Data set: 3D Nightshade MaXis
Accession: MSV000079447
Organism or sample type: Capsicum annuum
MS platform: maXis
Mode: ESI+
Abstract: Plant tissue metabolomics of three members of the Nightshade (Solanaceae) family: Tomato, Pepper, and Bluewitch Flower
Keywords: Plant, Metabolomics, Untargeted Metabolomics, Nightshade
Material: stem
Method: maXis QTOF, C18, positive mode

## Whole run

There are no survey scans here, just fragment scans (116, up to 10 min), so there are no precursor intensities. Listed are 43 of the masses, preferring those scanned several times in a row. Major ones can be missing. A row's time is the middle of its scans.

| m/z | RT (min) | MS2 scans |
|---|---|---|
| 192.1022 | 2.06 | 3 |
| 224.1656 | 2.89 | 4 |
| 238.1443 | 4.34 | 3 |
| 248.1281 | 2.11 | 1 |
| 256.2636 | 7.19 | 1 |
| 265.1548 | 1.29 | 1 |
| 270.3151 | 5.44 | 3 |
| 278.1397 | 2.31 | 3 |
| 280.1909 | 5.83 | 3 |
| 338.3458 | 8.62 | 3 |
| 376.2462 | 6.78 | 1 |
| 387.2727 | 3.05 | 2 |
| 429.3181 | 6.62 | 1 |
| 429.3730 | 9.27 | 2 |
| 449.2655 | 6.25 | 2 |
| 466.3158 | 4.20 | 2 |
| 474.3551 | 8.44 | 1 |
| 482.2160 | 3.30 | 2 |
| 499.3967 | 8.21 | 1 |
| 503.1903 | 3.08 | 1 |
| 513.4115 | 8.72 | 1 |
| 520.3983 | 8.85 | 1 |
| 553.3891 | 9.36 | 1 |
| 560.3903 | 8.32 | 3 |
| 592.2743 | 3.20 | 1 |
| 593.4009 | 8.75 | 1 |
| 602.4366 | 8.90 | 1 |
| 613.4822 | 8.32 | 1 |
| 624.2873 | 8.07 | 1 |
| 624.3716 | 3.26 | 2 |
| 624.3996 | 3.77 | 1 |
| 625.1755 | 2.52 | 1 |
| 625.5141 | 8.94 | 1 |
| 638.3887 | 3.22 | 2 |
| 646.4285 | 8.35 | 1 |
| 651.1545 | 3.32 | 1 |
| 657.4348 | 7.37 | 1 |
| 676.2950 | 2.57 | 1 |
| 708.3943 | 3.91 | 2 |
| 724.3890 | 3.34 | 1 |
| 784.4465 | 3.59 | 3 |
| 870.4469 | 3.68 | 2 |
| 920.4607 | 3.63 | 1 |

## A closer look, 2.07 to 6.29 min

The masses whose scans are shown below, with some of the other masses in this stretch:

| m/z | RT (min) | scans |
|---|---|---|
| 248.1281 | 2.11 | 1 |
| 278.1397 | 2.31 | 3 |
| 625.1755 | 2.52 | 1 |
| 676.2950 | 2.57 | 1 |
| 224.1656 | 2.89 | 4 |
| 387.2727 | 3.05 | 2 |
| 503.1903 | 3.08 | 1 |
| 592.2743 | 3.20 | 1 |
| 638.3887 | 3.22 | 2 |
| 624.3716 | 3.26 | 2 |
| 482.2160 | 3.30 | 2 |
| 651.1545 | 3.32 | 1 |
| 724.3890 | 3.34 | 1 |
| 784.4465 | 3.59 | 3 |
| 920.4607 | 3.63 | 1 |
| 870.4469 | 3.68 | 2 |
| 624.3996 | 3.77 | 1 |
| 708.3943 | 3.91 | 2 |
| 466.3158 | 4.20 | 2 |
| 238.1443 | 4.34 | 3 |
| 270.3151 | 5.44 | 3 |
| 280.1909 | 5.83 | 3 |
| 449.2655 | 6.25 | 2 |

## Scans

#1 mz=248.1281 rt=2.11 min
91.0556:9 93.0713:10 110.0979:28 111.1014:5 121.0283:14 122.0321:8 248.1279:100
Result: Composition C14H18NO3+; not identified further. A better scan would help confirm this.

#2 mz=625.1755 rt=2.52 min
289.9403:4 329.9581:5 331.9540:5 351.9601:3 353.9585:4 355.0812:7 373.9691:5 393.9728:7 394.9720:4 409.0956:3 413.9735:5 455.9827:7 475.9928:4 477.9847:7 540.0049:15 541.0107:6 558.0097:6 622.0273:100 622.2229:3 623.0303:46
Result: Composition C28H33O16+; not identified further. Some main peaks are unassigned, so the spectrum may be mixed.

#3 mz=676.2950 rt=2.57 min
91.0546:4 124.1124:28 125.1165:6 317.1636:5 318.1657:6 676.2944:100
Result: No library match. Tentative formulas, best first: C34H46NO13+, score 0.11. Fragments with one fitting formula: 124.1124 C8H14N+, 91.0546 C7H7+. Often a marker: 91.0546 (benzyl or tropylium); isomers are possible.

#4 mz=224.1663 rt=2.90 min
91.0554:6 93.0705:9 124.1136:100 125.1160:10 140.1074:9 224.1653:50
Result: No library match. No formula scored well. Fragments with one fitting formula: 93.0705 C7H9+, 91.0554 C7H7+.

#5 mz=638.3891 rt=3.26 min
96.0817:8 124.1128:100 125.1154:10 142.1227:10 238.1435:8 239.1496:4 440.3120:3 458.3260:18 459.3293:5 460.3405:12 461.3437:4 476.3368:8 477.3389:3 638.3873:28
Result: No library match. Tentative formulas, best first: C34H56NO10+, score 0.19. Mass differences fit C6H12O6 to 458.3260. Fragments with one fitting formula: 124.1128 C8H14N+, 96.0817 C6H10N+.

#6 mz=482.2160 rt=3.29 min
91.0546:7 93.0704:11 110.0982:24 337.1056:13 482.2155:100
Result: Composition C27H32NO7+; not identified further. A better scan would help confirm this.
Annotated peaks: m/z 482.2155 C27H32NO7+ precursor; m/z 337.1056 C20H17O5+; m/z 93.0704 C7H9+; m/z 91.0546 C7H7+

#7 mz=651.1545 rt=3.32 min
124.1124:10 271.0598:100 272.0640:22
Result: [M+H]+ of C29H30O17; a weak lead is Malonylapiin, O=C(O)CC(=O)OCC1OC(Oc2cc(O)c3c(=O)cc(-c4ccc(O)cc4)oc3c2)C(OC2OCC(O)(CO)C2O)C(O)C1O or something close to it. Likely class: Flavonoids.
Annotated peaks: m/z 271.0598 C15H11O5+
Ranked candidates: 0.24 Malonylapiin, O=C(O)CC(=O)OCC1OC(Oc2cc(O)c3c(=O)cc(-c4ccc(O)cc4)oc3c2)C(OC2OCC(O)(CO)C2O)C(O)C1O as [M+H]+; 0.06 O=C(O)CC(=O)OCC1OC(Oc2cc3c(O)cc(O)cc3[o+]c2-c2ccc(O)cc2)C(OC2OCC(O)C(O)C2O)C(O)C1O as [M]+; 0.70 other

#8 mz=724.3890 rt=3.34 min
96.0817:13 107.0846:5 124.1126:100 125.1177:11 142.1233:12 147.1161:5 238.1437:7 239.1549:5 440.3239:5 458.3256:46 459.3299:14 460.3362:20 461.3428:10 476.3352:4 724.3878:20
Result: Best ion formula, uncertain: C37H58NO13+.
Annotated peaks: m/z 724.3878 C37H58NO13+ precursor; m/z 476.3352 C28H46NO5+; m/z 461.3428 C32H45O2+; m/z 458.3256 C28H44NO4+; m/z 440.3239 C21H46NO8+; m/z 238.1437 C13H20NO3+; m/z 147.1161 C11H15+; m/z 142.1233 C8H16NO+; m/z 124.1126 C8H14N+; m/z 107.0846 C8H11+; m/z 96.0817 C6H10N+

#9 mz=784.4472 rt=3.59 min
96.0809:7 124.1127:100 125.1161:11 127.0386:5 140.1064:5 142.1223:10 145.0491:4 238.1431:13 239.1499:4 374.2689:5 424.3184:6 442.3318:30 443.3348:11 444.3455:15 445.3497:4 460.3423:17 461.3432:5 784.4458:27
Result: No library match. No formula scored well. Mass differences fit C12H20O10 to 460.3423. Fragments with one fitting formula: 124.1127 C8H14N+, 96.0809 C6H10N+.

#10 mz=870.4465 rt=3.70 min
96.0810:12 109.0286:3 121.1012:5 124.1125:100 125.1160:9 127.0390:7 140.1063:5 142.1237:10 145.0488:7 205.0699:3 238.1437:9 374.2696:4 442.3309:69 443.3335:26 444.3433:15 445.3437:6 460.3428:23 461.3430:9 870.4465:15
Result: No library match. No formula scored well. Fragments with one fitting formula: 142.1237 C8H16NO+, 124.1125 C8H14N+, 121.1012 C9H13+, 96.0810 C6H10N+.

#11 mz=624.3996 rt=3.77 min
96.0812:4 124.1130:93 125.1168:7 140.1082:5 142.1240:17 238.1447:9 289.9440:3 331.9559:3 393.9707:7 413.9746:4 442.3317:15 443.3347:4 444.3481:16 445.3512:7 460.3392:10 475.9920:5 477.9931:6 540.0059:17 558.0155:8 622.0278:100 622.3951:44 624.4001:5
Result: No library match. No formula scored well. Fragments with one fitting formula: 140.1082 C8H14NO+, 124.1130 C8H14N+.

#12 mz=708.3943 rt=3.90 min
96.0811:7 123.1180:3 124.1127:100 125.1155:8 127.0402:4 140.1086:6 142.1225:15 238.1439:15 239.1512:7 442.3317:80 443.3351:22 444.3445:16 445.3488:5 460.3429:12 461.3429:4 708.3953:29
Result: Best ion formula, uncertain: C37H58NO12+.
Annotated peaks: m/z 708.3953 C37H58NO12+ precursor; m/z 461.3429 C32H45O2+; m/z 460.3429 C28H46NO4+; m/z 442.3317 C28H44NO3+; m/z 238.1439 C13H20NO3+; m/z 142.1225 C8H16NO+; m/z 127.0402 C6H7O3+; m/z 124.1127 C8H14N+; m/z 96.0811 C6H10N+

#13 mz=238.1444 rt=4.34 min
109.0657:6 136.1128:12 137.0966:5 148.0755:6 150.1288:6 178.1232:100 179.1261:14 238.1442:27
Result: Ion C13H20NO3+, likely [M+H]+ of C13H19NO3; structure open.
Annotated peaks: m/z 238.1442 C13H20NO3+ precursor; m/z 178.1232 C11H16NO+ (loss of C2H4O2); m/z 150.1288 C10H16N+ (loss of C3H4O3); m/z 148.0755 C9H10NO+ (loss of C4H10O2); m/z 137.0966 C9H13O+; m/z 136.1128 C9H14N+; m/z 109.0657 C7H9O+

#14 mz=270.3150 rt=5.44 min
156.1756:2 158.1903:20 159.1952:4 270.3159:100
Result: Likely Dimethyldioctylammonium, CCCCCCCC[N+](C)(C)CCCCCCCC (C18H40N, [M]+).
Annotated peaks: m/z 270.3159 C18H40N+ precursor; m/z 158.1903 C10H24N+; m/z 156.1756 C10H22N+
Ranked candidates for C18H40N [M]+: 0.83 Dimethyldioctylammonium, CCCCCCCC[N+](C)(C)CCCCCCCC; 0.17 other

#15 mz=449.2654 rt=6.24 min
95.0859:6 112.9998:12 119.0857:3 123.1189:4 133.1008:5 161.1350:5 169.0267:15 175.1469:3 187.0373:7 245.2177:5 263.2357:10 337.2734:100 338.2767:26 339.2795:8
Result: [M+H]+ of C22H41O7P; a weak lead is CCCCCC=CCC=CCCCCCCCC(=O)OCC(O)COP(=O)(O)OC or something close to it.
Annotated peaks: m/z 337.2734 C21H37O3+; m/z 263.2357 C18H31O+; m/z 187.0373 C4H12O6P+; m/z 169.0267 C4H10O5P+; m/z 133.1008 C10H13+; m/z 112.9998 CH6O4P+; m/z 95.0859 C7H11+

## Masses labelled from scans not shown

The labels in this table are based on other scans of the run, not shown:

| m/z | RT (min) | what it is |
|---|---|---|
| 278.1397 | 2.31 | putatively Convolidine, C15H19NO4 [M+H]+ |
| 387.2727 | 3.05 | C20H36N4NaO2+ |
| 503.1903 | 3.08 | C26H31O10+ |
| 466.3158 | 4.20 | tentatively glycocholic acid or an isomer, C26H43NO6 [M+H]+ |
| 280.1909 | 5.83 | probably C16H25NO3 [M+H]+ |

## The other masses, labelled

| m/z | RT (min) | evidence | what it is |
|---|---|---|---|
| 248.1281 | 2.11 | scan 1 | probably C14H18NO3+ |
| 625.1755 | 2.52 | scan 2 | probably C28H33O16+ (the spectrum may be mixed) |
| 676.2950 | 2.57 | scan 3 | unlabelled |
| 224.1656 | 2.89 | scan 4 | unlabelled |
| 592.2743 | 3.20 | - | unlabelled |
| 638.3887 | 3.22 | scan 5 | unlabelled |
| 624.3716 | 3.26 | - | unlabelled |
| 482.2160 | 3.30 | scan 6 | probably C27H32NO7+ |
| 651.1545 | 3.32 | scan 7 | tentatively Malonylapiin or an isomer, C29H30O17 [M+H]+ |
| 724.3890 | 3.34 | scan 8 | tentatively C37H58NO13+ |
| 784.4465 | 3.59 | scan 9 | unlabelled |
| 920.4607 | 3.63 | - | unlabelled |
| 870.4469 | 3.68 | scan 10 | unlabelled |
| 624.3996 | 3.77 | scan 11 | unlabelled |
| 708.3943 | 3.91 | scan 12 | tentatively C37H58NO12+ |
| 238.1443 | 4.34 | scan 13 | probably C13H19NO3 [M+H]+ |
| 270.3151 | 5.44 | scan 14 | likely Dimethyldioctylammonium, C18H40N [M]+, usually a lab contaminant |
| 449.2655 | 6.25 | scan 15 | tentatively CCCCCC=CCC=CCCCCCCCC(=O)OCC(O)COP(=O)(O)OC or an isomer, C22H41O7P [M+H]+ |